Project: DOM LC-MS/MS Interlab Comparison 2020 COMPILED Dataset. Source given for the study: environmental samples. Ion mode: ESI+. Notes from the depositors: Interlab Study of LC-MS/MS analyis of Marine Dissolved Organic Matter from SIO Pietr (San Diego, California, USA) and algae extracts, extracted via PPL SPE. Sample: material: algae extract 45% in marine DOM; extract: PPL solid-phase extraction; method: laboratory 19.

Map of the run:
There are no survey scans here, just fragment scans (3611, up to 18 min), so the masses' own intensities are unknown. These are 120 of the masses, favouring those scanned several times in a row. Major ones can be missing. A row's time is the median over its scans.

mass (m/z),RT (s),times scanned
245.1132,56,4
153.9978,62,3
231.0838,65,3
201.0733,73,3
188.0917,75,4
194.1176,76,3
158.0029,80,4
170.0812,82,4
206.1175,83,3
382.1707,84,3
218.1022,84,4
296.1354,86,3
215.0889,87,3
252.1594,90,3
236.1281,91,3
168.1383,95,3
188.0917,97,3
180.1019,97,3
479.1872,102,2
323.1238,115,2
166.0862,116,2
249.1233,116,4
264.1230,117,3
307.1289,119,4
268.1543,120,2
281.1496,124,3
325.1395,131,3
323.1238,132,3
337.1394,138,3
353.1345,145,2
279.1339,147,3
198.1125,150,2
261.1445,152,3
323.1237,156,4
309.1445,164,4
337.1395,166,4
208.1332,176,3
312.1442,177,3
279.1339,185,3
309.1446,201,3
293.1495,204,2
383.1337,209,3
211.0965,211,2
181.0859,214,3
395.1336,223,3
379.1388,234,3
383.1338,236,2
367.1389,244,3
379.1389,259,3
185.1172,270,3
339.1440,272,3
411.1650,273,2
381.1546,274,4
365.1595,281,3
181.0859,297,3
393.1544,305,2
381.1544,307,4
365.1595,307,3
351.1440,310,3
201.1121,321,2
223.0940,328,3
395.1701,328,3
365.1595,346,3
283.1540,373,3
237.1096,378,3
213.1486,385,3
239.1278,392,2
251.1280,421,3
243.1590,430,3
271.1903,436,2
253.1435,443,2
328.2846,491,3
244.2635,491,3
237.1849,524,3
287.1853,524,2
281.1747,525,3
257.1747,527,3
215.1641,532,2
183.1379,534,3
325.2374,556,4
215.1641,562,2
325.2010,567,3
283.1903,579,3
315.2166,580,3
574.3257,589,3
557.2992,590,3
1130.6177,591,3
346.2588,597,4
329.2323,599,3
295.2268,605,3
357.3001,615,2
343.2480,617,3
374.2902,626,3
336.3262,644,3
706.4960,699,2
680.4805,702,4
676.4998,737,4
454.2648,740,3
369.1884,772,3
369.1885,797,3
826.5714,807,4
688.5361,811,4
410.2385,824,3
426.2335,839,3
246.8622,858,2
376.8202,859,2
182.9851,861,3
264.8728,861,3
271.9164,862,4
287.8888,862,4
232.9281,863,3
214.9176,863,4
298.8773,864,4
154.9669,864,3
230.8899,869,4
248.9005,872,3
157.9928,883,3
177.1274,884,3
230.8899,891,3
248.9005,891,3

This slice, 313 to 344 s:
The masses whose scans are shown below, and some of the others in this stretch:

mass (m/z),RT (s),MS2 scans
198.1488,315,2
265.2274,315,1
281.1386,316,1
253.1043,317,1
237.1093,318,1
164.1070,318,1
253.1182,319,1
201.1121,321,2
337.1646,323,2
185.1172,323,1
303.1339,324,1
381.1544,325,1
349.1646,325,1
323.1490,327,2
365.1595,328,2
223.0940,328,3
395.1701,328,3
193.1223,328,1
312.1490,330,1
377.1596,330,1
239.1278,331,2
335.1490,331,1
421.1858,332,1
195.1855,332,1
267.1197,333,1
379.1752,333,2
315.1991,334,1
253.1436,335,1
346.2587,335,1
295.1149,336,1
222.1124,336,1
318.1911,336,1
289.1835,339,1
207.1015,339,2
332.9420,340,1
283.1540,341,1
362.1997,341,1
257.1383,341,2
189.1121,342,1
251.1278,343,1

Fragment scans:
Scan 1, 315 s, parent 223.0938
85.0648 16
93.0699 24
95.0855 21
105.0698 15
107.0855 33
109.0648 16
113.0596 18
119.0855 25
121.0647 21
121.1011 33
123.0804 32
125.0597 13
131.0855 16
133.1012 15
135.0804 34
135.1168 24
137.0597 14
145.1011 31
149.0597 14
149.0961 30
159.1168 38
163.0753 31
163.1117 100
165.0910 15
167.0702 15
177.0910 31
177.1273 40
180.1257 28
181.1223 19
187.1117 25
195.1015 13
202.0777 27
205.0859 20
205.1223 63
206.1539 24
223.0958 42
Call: Likely formula C10H16O4 ([M+Na]+, ion C10H16NaO4+).
Annotated peaks:
- 223.0958: C10H16NaO4+ precursor
- 167.0702: C9H11O3+
- 165.0910: C10H13O2+
- 163.0753: C10H11O2+
- 149.0961: C10H13O+
- 149.0597: C9H9O2+
- 137.0597: C8H9O2+
- 135.0804: C9H11O+
- 131.0855: C10H11+
- 125.0597: C7H9O2+ (loss of C3H7NaO2)
- 121.0647: C8H9O+
- 119.0855: C9H11+
- 113.0596: C6H9O2+
- 109.0648: C7H9O+
- 107.0855: C8H11+
- 105.0698: C8H9+
- 95.0855: C7H11+
- 93.0699: C7H9+
- 85.0648: C5H9O+

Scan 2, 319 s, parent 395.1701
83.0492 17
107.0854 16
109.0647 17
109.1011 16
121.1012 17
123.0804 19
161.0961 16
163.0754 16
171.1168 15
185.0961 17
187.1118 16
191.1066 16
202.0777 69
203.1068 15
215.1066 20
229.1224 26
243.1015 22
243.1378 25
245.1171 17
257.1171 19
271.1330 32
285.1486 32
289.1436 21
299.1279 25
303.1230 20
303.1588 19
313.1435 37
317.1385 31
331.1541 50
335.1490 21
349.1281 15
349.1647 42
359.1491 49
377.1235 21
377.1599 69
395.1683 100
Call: Likely formula C20H26O8 ([M+H]+, ion C20H27O8+).
Annotated peaks:
- 395.1683: C20H27O8+ precursor
- 377.1599: C20H25O7+ (loss of H2O)
- 359.1491: C20H23O6+ (loss of 2 H2O)
- 349.1647: C19H25O6+ (loss of CH2O2)
- 349.1281: C18H21O7+ (loss of C2H6O)
- 335.1490: C18H23O6+ (loss of C2H4O2)
- 331.1541: C19H23O5+ (loss of CH2O2 + H2O)
- 317.1385: C18H21O5+ (loss of C2H6O3)
- 313.1435: C19H21O4+
- 303.1588: C18H23O4+ (loss of C2H4O4)
- 303.1230: C17H19O5+ (loss of C3H8O3)
- 299.1279: C18H19O4+
- 289.1436: C17H21O4+
- 285.1486: C18H21O3+
- 271.1330: C17H19O3+
- 257.1171: C16H17O3+
- 245.1171: C15H17O3+
- 243.1378: C16H19O2+
- 243.1015: C15H15O3+
- 229.1224: C15H17O2+
- 215.1066: C14H15O2+
- 203.1068: C13H15O2+
- 191.1066: C12H15O2+
- 187.1118: C13H15O+
- 185.0961: C13H13O+
- 171.1168: C13H15+
- 163.0754: C10H11O2+
- 161.0961: C11H13O+
- 109.1011: C8H13+
- 109.0647: C7H9O+
- 107.0854: C8H11+
- 83.0492: C5H7O+

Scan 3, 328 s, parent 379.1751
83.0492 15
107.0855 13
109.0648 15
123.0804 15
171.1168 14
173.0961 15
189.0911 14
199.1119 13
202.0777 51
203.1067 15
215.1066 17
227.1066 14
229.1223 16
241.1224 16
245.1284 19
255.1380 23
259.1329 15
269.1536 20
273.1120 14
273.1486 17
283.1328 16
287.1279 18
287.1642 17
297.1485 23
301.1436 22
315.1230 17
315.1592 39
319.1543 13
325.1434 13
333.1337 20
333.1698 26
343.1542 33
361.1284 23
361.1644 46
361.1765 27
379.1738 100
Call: Likely formula C20H26O7 ([M+H]+, ion C20H27O7+).
Annotated peaks:
- 379.1738: C20H27O7+ precursor
- 361.1644: C20H25O6+ (loss of H2O)
- 343.1542: C20H23O5+ (loss of 2 H2O)
- 333.1698: C19H25O5+ (loss of CH2O2)
- 333.1337: C18H21O6+ (loss of C2H6O)
- 325.1434: C20H21O4+ (loss of 3 H2O)
- 319.1543: C18H23O5+ (loss of C2H4O2)
- 315.1592: C19H23O4+ (loss of CH2O2 + H2O)
- 315.1230: C18H19O5+
- 301.1436: C18H21O4+ (loss of C2H6O3)
- 297.1485: C19H21O3+
- 287.1642: C18H23O3+ (loss of C2H4O4)
- 287.1279: C17H19O4+ (loss of C3H8O3)
- 283.1328: C18H19O3+
- 273.1486: C17H21O3+
- 273.1120: C16H17O4+
- 269.1536: C18H21O2+
- 259.1329: C16H19O3+
- 255.1380: C17H19O2+
- 241.1224: C16H17O2+
- 229.1223: C15H17O2+
- 227.1066: C15H15O2+
- 215.1066: C14H15O2+
- 203.1067: C13H15O2+
- 199.1119: C14H15O+
- 189.0911: C12H13O2+
- 173.0961: C12H13O+
- 171.1168: C13H15+
- 109.0648: C7H9O+
- 107.0855: C8H11+
- 83.0492: C5H7O+

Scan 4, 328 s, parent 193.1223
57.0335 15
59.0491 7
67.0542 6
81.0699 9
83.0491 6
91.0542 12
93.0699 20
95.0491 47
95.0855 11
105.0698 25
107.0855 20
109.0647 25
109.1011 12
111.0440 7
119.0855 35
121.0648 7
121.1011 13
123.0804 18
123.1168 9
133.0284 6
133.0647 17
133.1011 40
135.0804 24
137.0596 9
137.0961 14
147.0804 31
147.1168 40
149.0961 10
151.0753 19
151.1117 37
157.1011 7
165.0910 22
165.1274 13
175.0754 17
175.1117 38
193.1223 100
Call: Composition C12H17O2+; not identified further.
Annotated peaks:
- 193.1223: C12H17O2+ precursor
- 175.1117: C12H15O+ (loss of H2O)
- 165.1274: C11H17O+ (loss of CO)
- 165.0910: C10H13O2+ (loss of C2H4)
- 157.1011: C12H13+ (loss of 2 H2O)
- 151.1117: C10H15O+ (loss of C2H2O)
- 151.0753: C9H11O2+ (loss of C3H6)
- 149.0961: C10H13O+ (loss of C2H4O)
- 147.1168: C11H15+ (loss of CH2O2)
- 147.0804: C10H11O+ (loss of C2H6O)
- 137.0596: C8H9O2+ (loss of C4H8)
- 135.0804: C9H11O+ (loss of C3H6O)
- 133.1011: C10H13+ (loss of C2H4O2)
- 133.0647: C9H9O+ (loss of C3H8O)
- 121.0648: C8H9O+ (loss of C4H8O)
- 119.0855: C9H11+ (loss of C3H6O2)
- 111.0440: C6H7O2+ (loss of C6H10)
- 109.1011: C8H13+ (loss of C4H4O2)
- 109.0647: C7H9O+ (loss of C5H8O)
- 107.0855: C8H11+ (loss of C4H6O2)
- 105.0698: C8H9+ (loss of C4H8O2)
- 95.0855: C7H11+ (loss of C5H6O2)
- 95.0491: C6H7O+ (loss of C6H10O)
- 93.0699: C7H9+
- 91.0542: C7H7+
- 83.0491: C5H7O+
- 81.0699: C6H9+
- 67.0542: C5H7+
- 59.0491: C3H7O+
- 57.0335: C3H5O+

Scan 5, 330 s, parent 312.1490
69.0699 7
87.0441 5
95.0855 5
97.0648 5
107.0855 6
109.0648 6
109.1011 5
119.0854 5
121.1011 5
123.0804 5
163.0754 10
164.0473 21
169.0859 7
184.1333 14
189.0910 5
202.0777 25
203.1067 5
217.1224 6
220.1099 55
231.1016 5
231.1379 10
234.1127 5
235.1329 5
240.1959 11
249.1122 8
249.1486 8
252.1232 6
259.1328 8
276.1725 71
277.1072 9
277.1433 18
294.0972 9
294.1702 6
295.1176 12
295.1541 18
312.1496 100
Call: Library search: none. Formula: undetermined. Neutral losses: HCl to 276.1725. Fragments with one fitting formula: 119.0854 C9H11+, 109.1011 C8H13+, 109.0648 C7H9O+, 107.0855 C8H11+, 97.0648 C6H9O+, 95.0855 C7H11+, 87.0441 C4H7O2+, 69.0699 C5H9+.

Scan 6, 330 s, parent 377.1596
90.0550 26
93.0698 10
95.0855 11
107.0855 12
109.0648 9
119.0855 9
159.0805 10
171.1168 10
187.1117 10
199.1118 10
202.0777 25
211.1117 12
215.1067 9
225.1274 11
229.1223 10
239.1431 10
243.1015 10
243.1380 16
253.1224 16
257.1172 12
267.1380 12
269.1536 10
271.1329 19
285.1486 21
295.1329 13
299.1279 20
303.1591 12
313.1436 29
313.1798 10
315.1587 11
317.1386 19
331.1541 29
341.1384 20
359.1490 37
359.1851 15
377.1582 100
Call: Elutes with scan 2, and the two masses fit one molecule, C20H26O8, as [M+H]+ there and [M+H-H2O]+ here. That would make the ion C20H25O7+.
Annotated peaks:
- 377.1582: C20H25O7+ precursor
- 359.1490: C20H23O6+ (loss of H2O)
- 341.1384: C20H21O5+ (loss of 2 H2O)
- 331.1541: C19H23O5+ (loss of CH2O2)
- 317.1386: C18H21O5+ (loss of C2H4O2)
- 315.1587: C19H23O4+ (loss of CH2O3)
- 313.1436: C19H21O4+ (loss of CH2O2 + H2O)
- 303.1591: C18H23O4+ (loss of C2H2O3)
- 299.1279: C18H19O4+ (loss of C2H6O3)
- 295.1329: C19H19O3+
- 285.1486: C18H21O3+ (loss of C2H4O4)
- 271.1329: C17H19O3+
- 269.1536: C18H21O2+
- 267.1380: C18H19O2+
- 257.1172: C16H17O3+
- 253.1224: C17H17O2+
- 243.1380: C16H19O2+
- 243.1015: C15H15O3+
- 239.1431: C17H19O+
- 229.1223: C15H17O2+
- 225.1274: C16H17O+
- 215.1067: C14H15O2+
- 211.1117: C15H15O+
- 199.1118: C14H15O+
- 187.1117: C13H15O+
- 171.1168: C13H15+
- 159.0805: C11H11O+
- 119.0855: C9H11+
- 109.0648: C7H9O+
- 107.0855: C8H11+
- 95.0855: C7H11+
- 93.0698: C7H9+

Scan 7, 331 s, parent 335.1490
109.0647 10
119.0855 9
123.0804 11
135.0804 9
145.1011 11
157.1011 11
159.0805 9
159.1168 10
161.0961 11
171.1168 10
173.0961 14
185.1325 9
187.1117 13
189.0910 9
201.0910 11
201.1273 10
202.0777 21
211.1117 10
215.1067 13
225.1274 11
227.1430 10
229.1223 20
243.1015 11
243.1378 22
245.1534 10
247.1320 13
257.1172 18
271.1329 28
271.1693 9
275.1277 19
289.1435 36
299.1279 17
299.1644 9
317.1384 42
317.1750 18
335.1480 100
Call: Likely formula C18H22O6 ([M+H]+, ion C18H23O6+).
Annotated peaks:
- 335.1480: C18H23O6+ precursor
- 317.1384: C18H21O5+ (loss of H2O)
- 299.1279: C18H19O4+ (loss of 2 H2O)
- 289.1435: C17H21O4+ (loss of CH2O2)
- 275.1277: C16H19O4+ (loss of C2H4O2)
- 271.1329: C17H19O3+ (loss of CH2O2 + H2O)
- 257.1172: C16H17O3+ (loss of C2H6O3)
- 247.1320: C15H19O3+ (loss of C3H4O3)
- 245.1534: C16H21O2+ (loss of C2H2O4)
- 243.1378: C16H19O2+ (loss of C2H4O4)
- 243.1015: C15H15O3+ (loss of C3H8O3)
- 229.1223: C15H17O2+
- 227.1430: C16H19O+
- 225.1274: C16H17O+
- 215.1067: C14H15O2+
- 211.1117: C15H15O+
- 201.1273: C14H17O+
- 201.0910: C13H13O2+
- 189.0910: C12H13O2+
- 187.1117: C13H15O+
- 185.1325: C14H17+
- 173.0961: C12H13O+
- 171.1168: C13H15+
- 161.0961: C11H13O+
- 159.1168: C12H15+
- 159.0805: C11H11O+
- 157.1011: C12H13+
- 145.1011: C11H13+
- 135.0804: C9H11O+
- 119.0855: C9H11+
- 109.0647: C7H9O+

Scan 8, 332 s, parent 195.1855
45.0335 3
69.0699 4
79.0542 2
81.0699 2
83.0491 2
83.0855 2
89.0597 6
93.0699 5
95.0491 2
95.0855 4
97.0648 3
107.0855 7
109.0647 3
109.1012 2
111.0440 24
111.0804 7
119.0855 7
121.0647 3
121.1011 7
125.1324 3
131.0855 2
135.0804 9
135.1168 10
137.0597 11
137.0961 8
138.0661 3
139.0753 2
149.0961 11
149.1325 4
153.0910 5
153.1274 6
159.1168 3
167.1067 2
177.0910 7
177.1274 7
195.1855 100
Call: Best ion formula, uncertain: C12H23N2+. Another ion of the same compound would help confirm this.

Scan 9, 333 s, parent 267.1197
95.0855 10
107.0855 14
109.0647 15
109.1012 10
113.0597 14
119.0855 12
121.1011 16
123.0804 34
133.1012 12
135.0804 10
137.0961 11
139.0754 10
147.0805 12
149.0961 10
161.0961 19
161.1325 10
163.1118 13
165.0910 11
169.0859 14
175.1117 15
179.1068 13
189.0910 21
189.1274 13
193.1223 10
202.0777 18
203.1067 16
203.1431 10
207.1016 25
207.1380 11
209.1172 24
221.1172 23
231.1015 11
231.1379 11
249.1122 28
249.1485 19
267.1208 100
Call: Likely formula C12H20O5 ([M+Na]+, ion C12H20NaO5+). This scan alone may not settle the call.
Annotated peaks:
- 267.1208: C12H20NaO5+ precursor
- 209.1172: C12H17O3+
- 207.1016: C12H15O3+
- 193.1223: C12H17O2+
- 189.0910: C12H13O2+
- 179.1068: C11H15O2+
- 175.1117: C12H15O+
- 169.0859: C9H13O3+ (loss of C3H7NaO2)
- 165.0910: C10H13O2+
- 163.1118: C11H15O+
- 161.0961: C11H13O+
- 149.0961: C10H13O+
- 147.0805: C10H11O+
- 139.0754: C8H11O2+
- 135.0804: C9H11O+
- 133.1012: C10H13+
- 119.0855: C9H11+
- 113.0597: C6H9O2+
- 109.1012: C8H13+
- 109.0647: C7H9O+
- 107.0855: C8H11+
- 95.0855: C7H11+

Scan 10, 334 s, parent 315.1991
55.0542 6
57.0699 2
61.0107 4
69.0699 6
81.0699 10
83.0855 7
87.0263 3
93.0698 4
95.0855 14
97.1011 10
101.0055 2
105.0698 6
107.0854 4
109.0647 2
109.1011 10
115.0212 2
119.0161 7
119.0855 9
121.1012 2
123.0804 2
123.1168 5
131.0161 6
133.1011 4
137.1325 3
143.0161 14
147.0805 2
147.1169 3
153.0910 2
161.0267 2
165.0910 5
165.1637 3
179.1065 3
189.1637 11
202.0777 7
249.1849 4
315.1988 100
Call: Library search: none. Tentative formulas, best first: C17H31O3S+ 0.36. Fragments with one fitting formula: 165.1637 C12H21+, 153.0910 C9H13O2+, 137.1325 C10H17+, 109.1011 C8H13+, 109.0647 C7H9O+, 107.0854 C8H11+, 105.0698 C8H9+, 97.1011 C7H13+, 95.0855 C7H11+, 93.0698 C7H9+, 83.0855 C6H11+, 81.0699 C6H9+, 69.0699 C5H9+, 57.0699 C4H9+, 55.0542 C4H7+.

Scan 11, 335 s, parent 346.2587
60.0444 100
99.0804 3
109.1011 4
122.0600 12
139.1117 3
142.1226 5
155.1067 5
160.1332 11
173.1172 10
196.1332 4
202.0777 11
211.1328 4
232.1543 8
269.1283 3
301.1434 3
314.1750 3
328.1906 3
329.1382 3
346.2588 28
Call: Best ion formula, uncertain: C18H36NO5+. Another ion of the same compound would help confirm this.
Annotated peaks:
- 346.2588: C18H36NO5+ precursor
- 232.1543: C11H22NO4+
- 173.1172: C9H17O3+
- 160.1332: C8H18NO2+
- 155.1067: C9H15O2+

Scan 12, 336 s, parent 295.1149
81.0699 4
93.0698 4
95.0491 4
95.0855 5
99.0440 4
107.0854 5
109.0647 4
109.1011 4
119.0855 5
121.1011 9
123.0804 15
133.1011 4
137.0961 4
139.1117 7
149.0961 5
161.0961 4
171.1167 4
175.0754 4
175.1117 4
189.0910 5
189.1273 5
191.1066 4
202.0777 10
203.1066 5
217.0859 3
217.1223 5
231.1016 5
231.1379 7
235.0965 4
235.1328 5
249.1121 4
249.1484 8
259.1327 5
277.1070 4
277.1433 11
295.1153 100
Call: Composition C13H20NaO6+; not identified further. Another ion of the same compound would help confirm this.
Annotated peaks:
- 295.1153: C13H20NaO6+ precursor
- 235.0965: C13H15O4+
- 217.0859: C13H13O3+
- 203.1066: C13H15O2+
- 191.1066: C12H15O2+
- 189.0910: C12H13O2+
- 175.1117: C12H15O+
- 175.0754: C11H11O2+
- 161.0961: C11H13O+
- 149.0961: C10H13O+
- 139.1117: C9H15O+
- 133.1011: C10H13+
- 119.0855: C9H11+
- 109.1011: C8H13+
- 109.0647: C7H9O+
- 107.0854: C8H11+
- 99.0440: C5H7O2+
- 95.0855: C7H11+
- 95.0491: C6H7O+
- 93.0698: C7H9+
- 81.0699: C6H9+

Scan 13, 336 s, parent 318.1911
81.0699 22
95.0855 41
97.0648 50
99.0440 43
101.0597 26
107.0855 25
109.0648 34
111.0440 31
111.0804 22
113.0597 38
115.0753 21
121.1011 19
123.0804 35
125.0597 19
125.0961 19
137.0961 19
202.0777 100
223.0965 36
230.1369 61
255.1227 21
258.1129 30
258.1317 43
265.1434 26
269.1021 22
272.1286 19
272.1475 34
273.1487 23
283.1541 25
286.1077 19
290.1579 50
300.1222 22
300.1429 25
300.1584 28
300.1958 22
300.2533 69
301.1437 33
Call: Composition C15H28NO6+; not identified further. This scan alone may not settle the call.

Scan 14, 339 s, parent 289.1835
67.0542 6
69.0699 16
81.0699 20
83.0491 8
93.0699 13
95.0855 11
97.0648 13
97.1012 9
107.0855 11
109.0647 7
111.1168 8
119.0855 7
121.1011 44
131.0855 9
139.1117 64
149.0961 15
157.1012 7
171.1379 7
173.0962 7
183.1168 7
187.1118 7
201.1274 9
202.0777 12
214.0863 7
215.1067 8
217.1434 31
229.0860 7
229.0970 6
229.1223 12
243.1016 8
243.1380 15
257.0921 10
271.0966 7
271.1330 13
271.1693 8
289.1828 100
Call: Best ion formula, uncertain: C14H26NO5+. The selected precursor is its M+1 isotope peak.

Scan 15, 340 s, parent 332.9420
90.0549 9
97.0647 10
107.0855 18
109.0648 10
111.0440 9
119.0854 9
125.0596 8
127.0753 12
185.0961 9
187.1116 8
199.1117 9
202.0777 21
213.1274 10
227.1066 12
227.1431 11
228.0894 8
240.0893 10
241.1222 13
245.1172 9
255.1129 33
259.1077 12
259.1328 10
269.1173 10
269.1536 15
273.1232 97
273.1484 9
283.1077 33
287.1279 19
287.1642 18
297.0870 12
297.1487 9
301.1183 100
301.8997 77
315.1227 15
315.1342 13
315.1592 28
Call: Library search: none. Formula: undetermined. Neutral losses: CH5N to 301.8997. Fragments with one fitting formula: 127.0753 C7H11O2+, 125.0596 C7H9O2+, 119.0854 C9H11+, 111.0440 C6H7O2+, 109.0648 C7H9O+, 107.0855 C8H11+, 97.0647 C6H9O+, 90.0549 C3H8NO2+.

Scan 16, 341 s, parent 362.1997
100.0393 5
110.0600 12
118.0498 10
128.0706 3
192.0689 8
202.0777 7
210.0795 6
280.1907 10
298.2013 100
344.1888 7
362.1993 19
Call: Formula C17H31NO5S ([M+H]+), rings plus double bonds: 3. No structure assigned.
Annotated peaks:
- 362.1993: C17H32NO5S+ precursor
- 344.1888: C17H30NO4S+ (loss of H2O)
- 298.2013: C16H28NO4+ (loss of CH4OS)
- 280.1907: C16H26NO3+
- 210.0795: C7H16NO4S+
- 192.0689: C7H14NO3S+
- 118.0498: C4H8NO3+
- 110.0600: C6H8NO+
- 100.0393: C4H6NO2+

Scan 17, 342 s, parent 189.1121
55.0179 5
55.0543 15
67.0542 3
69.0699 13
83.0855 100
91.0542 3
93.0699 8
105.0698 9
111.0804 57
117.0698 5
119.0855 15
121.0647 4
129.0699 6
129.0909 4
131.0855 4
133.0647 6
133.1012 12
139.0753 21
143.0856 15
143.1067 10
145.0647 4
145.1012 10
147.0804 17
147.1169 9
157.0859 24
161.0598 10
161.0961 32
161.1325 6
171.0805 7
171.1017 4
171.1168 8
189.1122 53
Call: Likely formula C9H16O4 ([M+H]+, ion C9H17O4+).
Chance of each structure for C9H16O4 [M+H]+:
- 8% Suberic acid monomethyl ester, COC(=O)CCCCCCC(=O)O
- 4% Azelaic acid, O=C(O)CCCCCCCC(=O)O
- 88% other
Annotated peaks:
- 189.1122: C9H17O4+ precursor
- 171.1017: C9H15O3+ (loss of H2O)
- 157.0859: C8H13O3+ (loss of CH4O)
- 143.1067: C8H15O2+ (loss of CH2O2)
- 139.0753: C8H11O2+
- 121.0647: C8H9O+
- 117.0698: C9H9+
- 111.0804: C7H11O+ (loss of C2H6O3)
- 105.0698: C8H9+
- 93.0699: C7H9+
- 83.0855: C6H11+
- 69.0699: C5H9+
- 55.0543: C4H7+
- 55.0179: C3H3O+

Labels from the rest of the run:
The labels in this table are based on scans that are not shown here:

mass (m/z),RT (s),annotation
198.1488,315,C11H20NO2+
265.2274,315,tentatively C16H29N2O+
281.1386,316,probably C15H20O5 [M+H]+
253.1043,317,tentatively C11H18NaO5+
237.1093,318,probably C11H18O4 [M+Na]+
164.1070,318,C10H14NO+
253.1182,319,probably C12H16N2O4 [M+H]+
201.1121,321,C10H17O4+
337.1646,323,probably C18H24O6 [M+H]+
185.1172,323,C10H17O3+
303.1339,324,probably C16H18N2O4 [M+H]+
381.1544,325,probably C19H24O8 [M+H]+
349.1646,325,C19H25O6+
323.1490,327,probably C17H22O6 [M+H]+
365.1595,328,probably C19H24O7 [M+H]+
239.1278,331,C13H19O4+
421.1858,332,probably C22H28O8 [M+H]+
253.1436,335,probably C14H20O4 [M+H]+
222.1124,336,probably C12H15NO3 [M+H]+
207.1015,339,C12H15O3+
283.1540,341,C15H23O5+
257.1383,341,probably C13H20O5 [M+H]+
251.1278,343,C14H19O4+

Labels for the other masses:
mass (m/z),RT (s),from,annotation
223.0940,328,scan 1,probably C10H16O4 [M+Na]+
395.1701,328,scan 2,probably C20H26O8 [M+H]+
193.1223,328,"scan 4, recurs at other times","C12H17O2+ (perhaps background, or a peak's tail)"
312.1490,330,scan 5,unknown
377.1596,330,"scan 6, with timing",probably [M+H-H2O]+ of the molecule that gives 395.1701 (C20H26O8)
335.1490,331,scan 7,probably C18H22O6 [M+H]+
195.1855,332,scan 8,tentatively C12H23N2+
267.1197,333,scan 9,probably C12H20O5 [M+Na]+
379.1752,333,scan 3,probably C20H26O7 [M+H]+
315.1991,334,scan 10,unknown
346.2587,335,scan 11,tentatively C18H36NO5+
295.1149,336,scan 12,probably C13H20NaO6+
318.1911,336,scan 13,probably C15H28NO6+
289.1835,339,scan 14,perhaps an isotope peak of C14H26NO5+
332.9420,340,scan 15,unknown
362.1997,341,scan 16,probably C17H31NO5S [M+H]+
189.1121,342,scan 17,probably C9H16O4 [M+H]+

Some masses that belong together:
- At 328 s, 2 masses probably come from one molecule, C20H26O8: 395.1701 [M+H]+ and 377.1596 [M+H-H2O]+.